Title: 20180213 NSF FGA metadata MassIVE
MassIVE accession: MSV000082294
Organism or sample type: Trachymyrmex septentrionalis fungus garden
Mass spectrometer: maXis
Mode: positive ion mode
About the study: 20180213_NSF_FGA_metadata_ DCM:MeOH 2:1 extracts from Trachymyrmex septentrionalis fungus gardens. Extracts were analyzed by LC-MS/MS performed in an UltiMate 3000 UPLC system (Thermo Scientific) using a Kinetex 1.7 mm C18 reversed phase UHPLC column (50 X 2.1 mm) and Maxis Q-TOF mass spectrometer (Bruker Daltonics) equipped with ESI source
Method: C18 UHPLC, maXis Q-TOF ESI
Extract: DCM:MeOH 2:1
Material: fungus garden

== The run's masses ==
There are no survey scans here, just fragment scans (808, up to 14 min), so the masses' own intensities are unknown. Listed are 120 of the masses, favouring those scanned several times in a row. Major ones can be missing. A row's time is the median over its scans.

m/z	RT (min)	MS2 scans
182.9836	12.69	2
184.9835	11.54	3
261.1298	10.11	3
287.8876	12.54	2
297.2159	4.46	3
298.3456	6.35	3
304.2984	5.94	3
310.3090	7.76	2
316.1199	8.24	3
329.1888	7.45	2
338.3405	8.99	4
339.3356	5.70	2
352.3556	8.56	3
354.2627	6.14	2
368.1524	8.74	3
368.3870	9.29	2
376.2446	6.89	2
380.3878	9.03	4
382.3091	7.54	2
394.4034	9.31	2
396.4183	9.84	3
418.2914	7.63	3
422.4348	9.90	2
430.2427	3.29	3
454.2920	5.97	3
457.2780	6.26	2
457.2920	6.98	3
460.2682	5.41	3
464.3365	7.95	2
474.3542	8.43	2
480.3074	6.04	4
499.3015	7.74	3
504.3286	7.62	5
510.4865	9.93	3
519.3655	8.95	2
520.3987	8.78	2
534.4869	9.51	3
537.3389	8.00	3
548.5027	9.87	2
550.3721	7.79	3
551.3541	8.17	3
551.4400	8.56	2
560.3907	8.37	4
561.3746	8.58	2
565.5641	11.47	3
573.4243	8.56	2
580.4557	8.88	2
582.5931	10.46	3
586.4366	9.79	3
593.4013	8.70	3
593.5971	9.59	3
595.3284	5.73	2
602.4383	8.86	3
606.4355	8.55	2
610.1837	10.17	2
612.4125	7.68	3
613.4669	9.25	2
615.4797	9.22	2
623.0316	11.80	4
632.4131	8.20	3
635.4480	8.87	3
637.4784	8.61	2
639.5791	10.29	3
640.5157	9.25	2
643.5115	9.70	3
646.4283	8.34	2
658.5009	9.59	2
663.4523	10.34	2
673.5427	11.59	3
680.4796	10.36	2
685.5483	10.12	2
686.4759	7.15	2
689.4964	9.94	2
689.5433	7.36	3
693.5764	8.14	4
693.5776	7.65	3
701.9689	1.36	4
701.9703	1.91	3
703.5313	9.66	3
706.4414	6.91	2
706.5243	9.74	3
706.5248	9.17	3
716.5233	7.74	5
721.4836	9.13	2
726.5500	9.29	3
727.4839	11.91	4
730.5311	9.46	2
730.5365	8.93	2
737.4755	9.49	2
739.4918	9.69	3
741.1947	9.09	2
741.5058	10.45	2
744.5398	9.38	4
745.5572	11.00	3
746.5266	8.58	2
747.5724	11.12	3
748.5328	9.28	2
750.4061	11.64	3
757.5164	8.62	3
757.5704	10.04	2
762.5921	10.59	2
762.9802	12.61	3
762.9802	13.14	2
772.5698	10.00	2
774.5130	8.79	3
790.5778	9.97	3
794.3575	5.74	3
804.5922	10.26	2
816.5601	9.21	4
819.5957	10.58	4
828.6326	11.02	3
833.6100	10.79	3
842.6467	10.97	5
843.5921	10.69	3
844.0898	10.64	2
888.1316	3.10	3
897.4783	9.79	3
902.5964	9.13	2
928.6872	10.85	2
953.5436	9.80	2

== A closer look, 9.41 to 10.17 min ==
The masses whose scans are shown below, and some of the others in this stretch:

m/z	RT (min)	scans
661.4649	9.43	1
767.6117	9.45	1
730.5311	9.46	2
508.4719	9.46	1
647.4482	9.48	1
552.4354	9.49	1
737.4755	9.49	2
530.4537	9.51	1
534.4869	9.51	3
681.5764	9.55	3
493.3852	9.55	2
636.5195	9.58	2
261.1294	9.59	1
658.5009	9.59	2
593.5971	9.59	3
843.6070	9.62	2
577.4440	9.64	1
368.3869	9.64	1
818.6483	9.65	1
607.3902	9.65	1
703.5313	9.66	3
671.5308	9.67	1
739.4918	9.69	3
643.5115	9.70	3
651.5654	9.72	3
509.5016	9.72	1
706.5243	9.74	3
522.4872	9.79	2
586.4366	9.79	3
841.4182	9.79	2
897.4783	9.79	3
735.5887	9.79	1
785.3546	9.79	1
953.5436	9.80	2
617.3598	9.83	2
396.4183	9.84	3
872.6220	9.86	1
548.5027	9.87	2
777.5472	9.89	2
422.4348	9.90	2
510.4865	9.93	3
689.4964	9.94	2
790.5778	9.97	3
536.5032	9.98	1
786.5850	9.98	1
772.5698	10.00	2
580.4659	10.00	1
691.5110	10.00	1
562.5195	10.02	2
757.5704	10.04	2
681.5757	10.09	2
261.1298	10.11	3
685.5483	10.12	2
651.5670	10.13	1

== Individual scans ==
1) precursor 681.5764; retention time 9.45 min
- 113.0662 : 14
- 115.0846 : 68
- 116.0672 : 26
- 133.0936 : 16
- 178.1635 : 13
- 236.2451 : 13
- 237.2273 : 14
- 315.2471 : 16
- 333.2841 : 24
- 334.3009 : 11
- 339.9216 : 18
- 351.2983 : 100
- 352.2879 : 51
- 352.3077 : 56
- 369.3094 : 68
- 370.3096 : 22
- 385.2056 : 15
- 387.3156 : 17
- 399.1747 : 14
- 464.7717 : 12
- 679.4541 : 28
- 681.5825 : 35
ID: The ion is C40H77N2O6+.

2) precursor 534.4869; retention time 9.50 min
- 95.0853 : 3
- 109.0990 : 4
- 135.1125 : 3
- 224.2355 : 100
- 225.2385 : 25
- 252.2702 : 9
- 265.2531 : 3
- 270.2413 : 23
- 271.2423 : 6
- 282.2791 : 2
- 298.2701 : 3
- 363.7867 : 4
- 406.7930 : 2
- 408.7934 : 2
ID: Ranked ion formulas (unconfirmed): C34H64NO3+, score 0.72. The first would be C34H63NO3 as [M+H]+. Under C34H64NO3+: fragment formulas: 270.2413 C16H32NO2+, 224.2355 C15H30N+. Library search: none.

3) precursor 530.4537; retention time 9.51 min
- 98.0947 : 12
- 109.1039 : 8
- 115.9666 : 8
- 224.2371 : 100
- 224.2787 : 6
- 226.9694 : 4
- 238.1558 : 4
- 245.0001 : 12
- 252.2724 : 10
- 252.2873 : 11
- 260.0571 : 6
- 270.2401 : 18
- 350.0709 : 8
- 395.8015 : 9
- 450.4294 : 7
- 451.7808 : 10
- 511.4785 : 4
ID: Ranked ion formulas (unconfirmed): C34H60NO3+, score 0.11. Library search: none.

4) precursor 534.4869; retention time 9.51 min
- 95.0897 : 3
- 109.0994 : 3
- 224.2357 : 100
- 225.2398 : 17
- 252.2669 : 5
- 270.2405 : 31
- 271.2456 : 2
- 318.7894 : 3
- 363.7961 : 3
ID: Ranked ion formulas (unconfirmed): C34H64NO3+, score 0.89. The first would be C34H63NO3 as [M+H]+. Under C34H64NO3+: fragments: 270.2405 C16H32NO2+, 252.2669 C17H34N+, 224.2357 C15H30N+. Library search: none.

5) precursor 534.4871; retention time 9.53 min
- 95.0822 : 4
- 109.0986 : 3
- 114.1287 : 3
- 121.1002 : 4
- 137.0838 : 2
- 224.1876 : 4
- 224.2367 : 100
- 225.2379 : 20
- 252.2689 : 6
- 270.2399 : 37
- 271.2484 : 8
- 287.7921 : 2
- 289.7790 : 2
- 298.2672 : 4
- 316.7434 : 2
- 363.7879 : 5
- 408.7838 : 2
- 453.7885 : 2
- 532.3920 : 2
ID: Ranked ion formulas (unconfirmed): C34H64NO3+, score 0.72. The first would be C34H63NO3 as [M+H]+. Under C34H64NO3+: fragment formulas: 270.2399 C16H32NO2+, 252.2689 C17H34N+, 224.2367 C15H30N+. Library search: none.

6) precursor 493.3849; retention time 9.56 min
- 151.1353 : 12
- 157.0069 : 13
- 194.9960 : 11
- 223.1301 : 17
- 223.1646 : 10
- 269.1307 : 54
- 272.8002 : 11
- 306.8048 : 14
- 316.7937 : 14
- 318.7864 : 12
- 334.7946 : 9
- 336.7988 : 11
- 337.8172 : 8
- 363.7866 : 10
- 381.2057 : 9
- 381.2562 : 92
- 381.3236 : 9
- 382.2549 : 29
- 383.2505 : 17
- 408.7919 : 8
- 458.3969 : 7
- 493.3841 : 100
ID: Ion formula probably C28H54NaO5+. This scan alone may not settle the call. Much of the strong signal is not assigned to this ion.

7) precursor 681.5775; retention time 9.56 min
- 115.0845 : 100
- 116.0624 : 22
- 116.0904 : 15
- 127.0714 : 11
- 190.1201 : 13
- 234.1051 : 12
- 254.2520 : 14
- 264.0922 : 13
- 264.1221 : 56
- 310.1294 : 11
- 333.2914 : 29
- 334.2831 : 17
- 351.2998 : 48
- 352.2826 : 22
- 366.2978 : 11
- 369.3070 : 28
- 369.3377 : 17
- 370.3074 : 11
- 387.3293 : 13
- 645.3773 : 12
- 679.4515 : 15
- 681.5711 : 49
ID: C40H77N2O6+; most likely C40H76N2O6 as [M+H]+. No structure assigned.

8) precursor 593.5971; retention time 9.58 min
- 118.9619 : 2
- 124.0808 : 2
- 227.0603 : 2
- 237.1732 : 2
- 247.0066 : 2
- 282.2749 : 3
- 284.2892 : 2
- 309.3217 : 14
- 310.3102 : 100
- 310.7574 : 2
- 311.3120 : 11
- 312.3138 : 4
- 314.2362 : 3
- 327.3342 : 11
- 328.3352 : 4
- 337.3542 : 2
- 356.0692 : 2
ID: Likely CCCCCCCCCCCCCCCCCC(=O)NCCNC(=O)CCCCCCCCCCCCCCCCC or a close isomer (C38H76N2O2, [M+H]+). Class: Fatty Acyls.
Fragment ions: 327.3342 C20H43N2O+ | 310.3102 C20H40NO+

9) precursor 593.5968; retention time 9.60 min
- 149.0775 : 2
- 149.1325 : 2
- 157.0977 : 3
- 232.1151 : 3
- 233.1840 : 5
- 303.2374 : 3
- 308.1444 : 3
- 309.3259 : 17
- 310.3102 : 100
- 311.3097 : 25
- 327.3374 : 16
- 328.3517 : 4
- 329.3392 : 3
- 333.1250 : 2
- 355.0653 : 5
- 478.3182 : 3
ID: Ranked ion formulas (unconfirmed): C38H77N2O2+, score 0.67. The first would be C38H76N2O2 as [M+H]+. Under C38H77N2O2+: fragments: 327.3374 C20H43N2O+, 310.3102 C20H40NO+, 309.3259 C20H41N2+. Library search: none.

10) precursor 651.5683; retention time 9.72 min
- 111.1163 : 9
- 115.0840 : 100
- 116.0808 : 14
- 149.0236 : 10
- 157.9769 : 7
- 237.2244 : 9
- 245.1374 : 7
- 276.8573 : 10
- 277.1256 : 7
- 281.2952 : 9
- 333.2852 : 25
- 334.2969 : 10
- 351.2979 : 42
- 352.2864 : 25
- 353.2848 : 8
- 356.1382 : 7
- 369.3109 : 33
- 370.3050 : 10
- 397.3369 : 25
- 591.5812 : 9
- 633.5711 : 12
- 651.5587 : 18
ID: Small ions: 116.0808 C4H10N3O+, 111.1163 C8H15+. No confident formula. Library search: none.

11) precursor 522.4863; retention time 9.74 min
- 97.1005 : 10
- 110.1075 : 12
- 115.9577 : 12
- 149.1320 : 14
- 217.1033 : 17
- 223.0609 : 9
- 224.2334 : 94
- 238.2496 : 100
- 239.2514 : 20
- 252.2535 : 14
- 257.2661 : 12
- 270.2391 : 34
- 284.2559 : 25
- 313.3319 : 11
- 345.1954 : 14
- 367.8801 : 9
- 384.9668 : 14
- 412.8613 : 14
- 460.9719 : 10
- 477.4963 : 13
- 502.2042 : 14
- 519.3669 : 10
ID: Ion formula probably C33H64NO3+. Much of the strong signal is not assigned to this ion.

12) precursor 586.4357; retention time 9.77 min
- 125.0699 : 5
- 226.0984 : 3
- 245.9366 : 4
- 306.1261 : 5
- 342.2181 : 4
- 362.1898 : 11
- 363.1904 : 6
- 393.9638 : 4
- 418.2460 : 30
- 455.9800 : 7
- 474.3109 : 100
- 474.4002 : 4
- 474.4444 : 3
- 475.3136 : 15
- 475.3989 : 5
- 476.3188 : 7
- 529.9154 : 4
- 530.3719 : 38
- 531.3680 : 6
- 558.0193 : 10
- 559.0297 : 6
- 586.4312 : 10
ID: C36H61NO3P+; most likely C36H60NO3P as [M+H]+. No structure assigned. Class: Benzene and substituted derivatives. This scan alone may not settle the call.
Fragment ions: 586.4312 precursor | 530.3719 C32H53NO3P+ loss of C4H8 | 474.3109 C28H45NO3P+ | 418.2460 C24H37NO3P+ | 362.1898 C20H29NO3P+ | 342.2181 C18H33NO3P+
Structure candidates for C36H60NO3P [M+H]+, most likely first: CCCCN(CCCC)P(=O)(Oc1ccc(C(C)(C)C)cc1C(C)(C)C)Oc1ccc(C(C)(C)C)cc1C(C)(C)C (in silico): 9% | CC(C)(C)c1cc(C(C)(C)C)c(OP(N)(=O)Oc2c(C(C)(C)C)cc(C(C)(C)C)cc2C(C)(C)C)c(C(C)(C)C)c1 (in silico): 3% | not listed: 88%

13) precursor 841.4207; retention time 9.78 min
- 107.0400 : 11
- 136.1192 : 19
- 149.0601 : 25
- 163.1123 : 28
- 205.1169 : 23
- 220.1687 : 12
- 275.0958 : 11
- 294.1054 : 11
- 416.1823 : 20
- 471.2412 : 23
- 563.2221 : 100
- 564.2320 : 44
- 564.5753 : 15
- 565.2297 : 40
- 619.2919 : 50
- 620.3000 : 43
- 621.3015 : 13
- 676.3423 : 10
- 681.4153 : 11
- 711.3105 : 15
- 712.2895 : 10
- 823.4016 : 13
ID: [M+H]+ of C49H60O12; best candidate, uncertain: CC(C)(C)c1cc(CCC(=O)OCC(COC(=O)CCc2ccc(O)cc2)(COC(=O)CCc2ccc(O)cc2)COC(=O)CCc2ccc(O)cc2)cc(C(C)(C)C)c1O. Class: Carboxylic acids and derivatives. This scan alone may not settle the call.
Fragment ions: 823.4016 C49H59O11+ loss of H2O | 711.3105 C42H47O10+ | 681.4153 C44H57O6+ | 619.2919 C36H43O9+ | 565.2297 C28H37O12+ | 563.2221 C32H35O9+ | 471.2412 C20H39O12+ | 275.0958 C8H19O10+ | 163.1123 C11H15O+ | 149.0601 C9H9O2+
Structure candidates for C49H60O12 [M+H]+, most likely first: CC(C)(C)c1cc(CCC(=O)OCC(COC(=O)CCc2ccc(O)cc2)(COC(=O)CCc2ccc(O)cc2)COC(=O)CCc2ccc(O)cc2)cc(C(C)(C)C)c1O: 56% | not listed: 44%

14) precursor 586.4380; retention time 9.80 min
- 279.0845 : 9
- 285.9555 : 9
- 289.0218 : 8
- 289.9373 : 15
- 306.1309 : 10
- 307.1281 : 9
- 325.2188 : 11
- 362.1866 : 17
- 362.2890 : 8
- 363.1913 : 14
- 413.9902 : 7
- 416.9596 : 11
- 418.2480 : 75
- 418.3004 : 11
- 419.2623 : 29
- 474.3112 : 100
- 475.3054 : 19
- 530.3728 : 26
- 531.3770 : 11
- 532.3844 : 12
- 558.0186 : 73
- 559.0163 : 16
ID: C36H61NO3P+; most likely C36H60NO3P as [M+H]+. No structure assigned. Class: Benzene and substituted derivatives. This scan alone may not settle the call.
Fragment ions: 530.3728 C32H53NO3P+ loss of C4H8 | 474.3112 C28H45NO3P+ | 418.2480 C24H37NO3P+ | 362.1866 C20H29NO3P+
Structure candidates for C36H60NO3P [M+H]+, most likely first: CCCCN(CCCC)P(=O)(Oc1ccc(C(C)(C)C)cc1C(C)(C)C)Oc1ccc(C(C)(C)C)cc1C(C)(C)C (in silico): 9% | CC(C)(C)c1cc(C(C)(C)C)c(OP(N)(=O)Oc2c(C(C)(C)C)cc(C(C)(C)C)cc2C(C)(C)C)c(C(C)(C)C)c1 (in silico): 3% | not listed: 88%

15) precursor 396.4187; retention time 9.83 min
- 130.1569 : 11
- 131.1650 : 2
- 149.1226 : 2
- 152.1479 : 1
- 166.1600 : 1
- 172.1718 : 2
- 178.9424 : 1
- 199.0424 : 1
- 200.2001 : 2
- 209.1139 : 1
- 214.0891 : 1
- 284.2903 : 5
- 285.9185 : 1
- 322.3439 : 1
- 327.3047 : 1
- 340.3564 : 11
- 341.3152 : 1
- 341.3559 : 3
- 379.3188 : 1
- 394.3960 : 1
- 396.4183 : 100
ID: Ion formula probably C26H54NO+. The call may need more than this one scan.

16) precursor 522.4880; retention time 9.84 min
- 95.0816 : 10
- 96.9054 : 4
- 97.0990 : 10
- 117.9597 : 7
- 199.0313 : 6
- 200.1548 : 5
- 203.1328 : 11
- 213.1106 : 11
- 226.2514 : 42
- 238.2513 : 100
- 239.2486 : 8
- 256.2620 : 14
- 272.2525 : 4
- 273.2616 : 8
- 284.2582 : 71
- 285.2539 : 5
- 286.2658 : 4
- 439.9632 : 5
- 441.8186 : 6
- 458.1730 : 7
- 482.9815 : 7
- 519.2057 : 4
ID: Ranked ion formulas (unconfirmed): C33H64NO3+, score 0.70. The first would be C33H63NO3 as [M+H]+. Under C33H64NO3+: assigned ions: 284.2582 C17H34NO2+, 256.2620 C16H34NO+, 238.2513 C16H32N+, 226.2514 C15H32N+. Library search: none.

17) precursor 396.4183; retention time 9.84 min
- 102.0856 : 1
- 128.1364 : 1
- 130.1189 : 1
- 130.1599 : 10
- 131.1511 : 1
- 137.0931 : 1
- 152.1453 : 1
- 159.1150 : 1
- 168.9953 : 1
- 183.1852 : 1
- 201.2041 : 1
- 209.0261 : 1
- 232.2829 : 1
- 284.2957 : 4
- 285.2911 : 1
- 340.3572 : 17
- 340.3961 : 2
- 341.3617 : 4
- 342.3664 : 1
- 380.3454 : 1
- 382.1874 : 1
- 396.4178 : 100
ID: Precursor loses C4H8 to 340.3572. Ranked ion formulas (unconfirmed): C26H54NO+, score 0.55. The first would be C26H53NO as [M+H]+. Under C26H54NO+: assigned product ions: 340.3572 C22H46NO+, 284.2957 C18H38NO+, 130.1599 C8H20N+. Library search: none.

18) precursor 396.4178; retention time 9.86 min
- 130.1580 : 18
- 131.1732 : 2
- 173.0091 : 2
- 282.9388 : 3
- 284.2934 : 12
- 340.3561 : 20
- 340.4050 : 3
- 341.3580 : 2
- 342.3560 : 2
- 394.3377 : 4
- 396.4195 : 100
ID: C26H54NO+; most likely C26H53NO as [M+H]+. No structure assigned. Class: Fatty Acyls.
Fragment ions: 396.4195 precursor | 340.3561 C22H46NO+ loss of C4H8 | 284.2934 C18H38NO+ | 130.1580 C8H20N+
Structure candidates for C26H53NO [M+H]+, most likely first: N,N-dibutyloctadecanamide, CCCCCCCCCCCCCCCCCC(=O)N(CCCC)CCCC: 24% | N,N-bis(2-methylpropyl)octadecanamide, CCCCCCCCCCCCCCCCCC(=O)N(CC(C)C)CC(C)C: 21% | N,N-di(butan-2-yl)octadecanamide, CCCCCCCCCCCCCCCCCC(=O)N(C(C)CC)C(C)CC: 4% | not listed: 51%

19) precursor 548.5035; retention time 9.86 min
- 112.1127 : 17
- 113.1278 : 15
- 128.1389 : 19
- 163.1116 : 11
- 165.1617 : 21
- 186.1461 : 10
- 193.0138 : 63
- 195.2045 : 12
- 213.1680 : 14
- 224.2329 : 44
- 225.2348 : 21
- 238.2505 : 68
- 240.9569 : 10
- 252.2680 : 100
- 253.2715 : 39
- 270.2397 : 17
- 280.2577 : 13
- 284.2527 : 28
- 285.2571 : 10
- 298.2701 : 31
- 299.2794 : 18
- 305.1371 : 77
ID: Ion formula probably C35H66NO3+. Much of the strong signal is not assigned to this ion.

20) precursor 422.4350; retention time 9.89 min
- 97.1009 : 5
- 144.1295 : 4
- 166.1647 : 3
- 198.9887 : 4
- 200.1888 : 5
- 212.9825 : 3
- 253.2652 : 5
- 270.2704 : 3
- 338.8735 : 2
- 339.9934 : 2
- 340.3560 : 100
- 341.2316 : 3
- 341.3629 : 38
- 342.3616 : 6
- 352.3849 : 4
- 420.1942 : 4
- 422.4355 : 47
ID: Likely N-cyclohexyldocosanamide, CCCCCCCCCCCCCCCCCCCCCC(=O)NC1CCCCC1 or a close isomer (C28H55NO, [M+H]+). Class: Fatty Acyls.
Fragment ions: 422.4355 precursor | 340.3560 C22H46NO+ loss of C6H10 | 97.1009 C7H13+

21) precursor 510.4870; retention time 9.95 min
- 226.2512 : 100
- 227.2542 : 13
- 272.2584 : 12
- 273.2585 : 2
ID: Likely 2-(hexadecanoylamino)hexadecanoic acid, CCCCCCCCCCCCCCCC(=O)NC(CCCCCCCCCCCCCC)C(=O)O or a close isomer (C32H63NO3, [M+H]+). Class: Carboxylic acids and derivatives.
Fragment ions: 272.2584 C16H34NO2+ | 226.2512 C15H32N+

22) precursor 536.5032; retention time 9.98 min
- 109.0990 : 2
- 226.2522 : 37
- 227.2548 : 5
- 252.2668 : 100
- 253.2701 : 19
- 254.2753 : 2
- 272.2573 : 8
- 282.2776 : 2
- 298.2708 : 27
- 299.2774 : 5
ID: The ion is C34H66NO3+.
Fragment ions: 298.2708 C18H36NO2+ | 272.2573 C16H34NO2+ | 252.2668 C17H34N+ | 226.2522 C15H32N+
Structure candidates for C34H65NO3 [M+H]+, most likely first: 2-(hexadecanoylamino)octadec-4-enoic acid, CCCCCCCCCCCCCC=CCC(NC(=O)CCCCCCCCCCCCCCC)C(=O)O: 28% | N-[(1E,3E)-1,2-dihydroxyoctadeca-1,3-dienyl]hexadecanamide, CCCCCCCCCCCCCCC=CC(O)=C(O)NC(=O)CCCCCCCCCCCCCCC: 4% | CCCCCCCCC=CCCCCCCCC(=O)NC(CCCCCCCCCCCCCC)C(=O)O (in silico): 3% | not listed: 65%

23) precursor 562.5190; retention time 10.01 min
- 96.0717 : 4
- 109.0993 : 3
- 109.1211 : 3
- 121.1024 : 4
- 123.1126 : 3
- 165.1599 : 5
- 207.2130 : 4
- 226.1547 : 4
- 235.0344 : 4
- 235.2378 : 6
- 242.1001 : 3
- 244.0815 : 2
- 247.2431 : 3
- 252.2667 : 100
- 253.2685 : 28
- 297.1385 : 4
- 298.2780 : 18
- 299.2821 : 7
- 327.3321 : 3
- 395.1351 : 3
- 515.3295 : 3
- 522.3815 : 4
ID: Ion formula probably C36H68NO3+. This scan alone may not settle the call.
Fragment ions: 252.2667 C17H34N+
Structure candidates for C36H67NO3 [M+H]+, most likely first: 2-[[(Z)-octadec-9-enoyl]amino]octadec-9-enoic acid, CCCCCCCCC=CCCCCCCCC(=O)NC(CCCCCCC=CCCCCCCCC)C(=O)O: 24% | not listed: 76%

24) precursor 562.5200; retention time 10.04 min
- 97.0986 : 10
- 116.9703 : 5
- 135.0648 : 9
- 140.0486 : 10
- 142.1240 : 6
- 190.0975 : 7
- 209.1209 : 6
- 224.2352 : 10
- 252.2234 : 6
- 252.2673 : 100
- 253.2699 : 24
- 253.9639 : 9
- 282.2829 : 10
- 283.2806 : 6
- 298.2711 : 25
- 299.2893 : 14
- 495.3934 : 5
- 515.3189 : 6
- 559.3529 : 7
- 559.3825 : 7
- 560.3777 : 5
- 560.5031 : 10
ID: C36H68NO3+; most likely C36H67NO3 as [M+H]+. No structure assigned.
Fragment ions: 298.2711 C18H36NO2+ | 252.2673 C17H34N+ | 224.2352 C15H30N+
Structure candidates for C36H67NO3 [M+H]+, most likely first: 2-[[(Z)-octadec-9-enoyl]amino]octadec-9-enoic acid, CCCCCCCCC=CCCCCCCCC(=O)NC(CCCCCCC=CCCCCCCCC)C(=O)O: 38% | not listed: 62%

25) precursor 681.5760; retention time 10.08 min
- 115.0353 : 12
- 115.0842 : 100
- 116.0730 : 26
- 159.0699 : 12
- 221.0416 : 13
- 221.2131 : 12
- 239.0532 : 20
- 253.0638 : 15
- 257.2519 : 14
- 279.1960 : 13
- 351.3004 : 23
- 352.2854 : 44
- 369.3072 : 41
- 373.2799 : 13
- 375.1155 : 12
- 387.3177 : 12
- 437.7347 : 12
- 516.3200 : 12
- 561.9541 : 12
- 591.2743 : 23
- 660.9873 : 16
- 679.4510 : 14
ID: Ion formula probably C40H77N2O6+.

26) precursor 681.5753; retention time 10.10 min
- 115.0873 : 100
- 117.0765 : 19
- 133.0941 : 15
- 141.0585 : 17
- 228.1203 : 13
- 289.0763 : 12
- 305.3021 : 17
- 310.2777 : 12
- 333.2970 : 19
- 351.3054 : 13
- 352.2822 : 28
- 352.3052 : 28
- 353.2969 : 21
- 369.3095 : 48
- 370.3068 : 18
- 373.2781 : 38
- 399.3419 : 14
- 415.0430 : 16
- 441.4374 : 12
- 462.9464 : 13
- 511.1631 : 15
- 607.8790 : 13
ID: Ion formula probably C40H77N2O6+.
Fragment ions: 441.4374 C27H57N2O2+ | 369.3095 C21H41N2O3+ | 353.2969 C24H37N2+ | 352.2822 C21H38NO3+ | 351.3054 C26H39+ | 333.2970 C19H41O4+ | 115.0873 C5H11N2O+
Structure candidates for C40H76N2O6 [M+H]+, most likely first: CCCCCCCCCCCCCC(CC(=O)NC(CCCN)C(=O)O)OC(=O)C(O)CCCCCCCCC1CC1CCCCCC: 37% | CCCCCCCCCCCCCC(CC(=O)NC(CCCN)C(=O)O)OC(=O)CC(O)CCCCCCCC1CC1CCCCCC: 11% | not listed: 52%

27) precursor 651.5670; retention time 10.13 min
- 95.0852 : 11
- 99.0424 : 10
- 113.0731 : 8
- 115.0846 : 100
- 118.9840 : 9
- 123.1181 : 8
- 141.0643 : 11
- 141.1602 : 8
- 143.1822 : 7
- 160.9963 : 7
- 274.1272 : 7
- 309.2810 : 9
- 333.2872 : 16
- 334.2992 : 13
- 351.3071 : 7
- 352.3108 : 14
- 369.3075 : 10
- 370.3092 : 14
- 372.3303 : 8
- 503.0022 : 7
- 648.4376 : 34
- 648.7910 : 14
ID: Ion formula probably C39H75N2O5+. This scan alone may not settle the call.

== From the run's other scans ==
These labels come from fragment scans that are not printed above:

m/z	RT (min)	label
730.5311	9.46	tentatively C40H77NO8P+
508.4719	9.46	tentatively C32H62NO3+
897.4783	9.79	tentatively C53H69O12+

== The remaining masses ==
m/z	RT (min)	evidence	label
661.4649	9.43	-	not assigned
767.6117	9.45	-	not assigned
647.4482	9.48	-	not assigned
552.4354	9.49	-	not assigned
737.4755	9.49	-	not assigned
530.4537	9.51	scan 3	not assigned
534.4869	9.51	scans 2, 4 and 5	not assigned
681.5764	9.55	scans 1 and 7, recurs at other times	probably C40H76N2O6 [M+H]+ (perhaps background, or a peak's tail)
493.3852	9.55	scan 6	tentatively C28H54NaO5+ (the spectrum may be mixed)
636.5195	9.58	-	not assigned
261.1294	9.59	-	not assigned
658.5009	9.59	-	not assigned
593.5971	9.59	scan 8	likely CCCCCCCCCCCCCCCCCC(=O)NCCNC(=O)CCCCCCCCCCCCCCCCC or an isomer, C38H76N2O2 [M+H]+, usually a lab contaminant
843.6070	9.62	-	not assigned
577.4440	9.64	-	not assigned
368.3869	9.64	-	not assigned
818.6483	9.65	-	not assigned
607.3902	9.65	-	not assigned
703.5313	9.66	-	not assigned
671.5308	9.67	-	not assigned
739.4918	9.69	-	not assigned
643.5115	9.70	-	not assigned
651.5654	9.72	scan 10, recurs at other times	not assigned (perhaps background, or a peak's tail)
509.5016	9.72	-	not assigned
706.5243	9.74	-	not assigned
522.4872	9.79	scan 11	tentatively C33H64NO3+ (the spectrum may be mixed)
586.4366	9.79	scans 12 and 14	probably C36H60NO3P [M+H]+
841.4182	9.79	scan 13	tentatively CC(C)(C)c1cc(CCC(=O)OCC(COC(=O)CCc2ccc(O)cc2)(COC(=O)CCc2ccc(O)cc2)COC(=O)CCc2ccc(O)cc2)cc(C(C)(C)C)c1O, C49H60O12 [M+H]+, usually a lab contaminant
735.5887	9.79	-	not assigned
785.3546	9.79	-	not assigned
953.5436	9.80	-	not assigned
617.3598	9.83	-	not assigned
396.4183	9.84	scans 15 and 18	probably C26H53NO [M+H]+
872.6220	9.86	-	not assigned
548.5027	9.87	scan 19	tentatively C35H66NO3+ (the spectrum may be mixed)
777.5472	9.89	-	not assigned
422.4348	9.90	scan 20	likely N-cyclohexyldocosanamide or an isomer, C28H55NO [M+H]+, usually a lab contaminant
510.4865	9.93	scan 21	likely 2-(hexadecanoylamino)hexadecanoic acid or an isomer, C32H63NO3 [M+H]+
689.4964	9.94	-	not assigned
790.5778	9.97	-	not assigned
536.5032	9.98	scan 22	C34H66NO3+
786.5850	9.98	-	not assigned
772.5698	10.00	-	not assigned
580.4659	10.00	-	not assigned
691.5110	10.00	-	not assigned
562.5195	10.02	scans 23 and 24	probably C36H67NO3 [M+H]+
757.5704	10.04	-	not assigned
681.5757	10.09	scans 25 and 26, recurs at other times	tentatively C40H77N2O6+ (perhaps background, or a peak's tail)
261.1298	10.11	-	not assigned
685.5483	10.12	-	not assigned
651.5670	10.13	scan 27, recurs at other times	tentatively C39H75N2O5+ (perhaps background, or a peak's tail)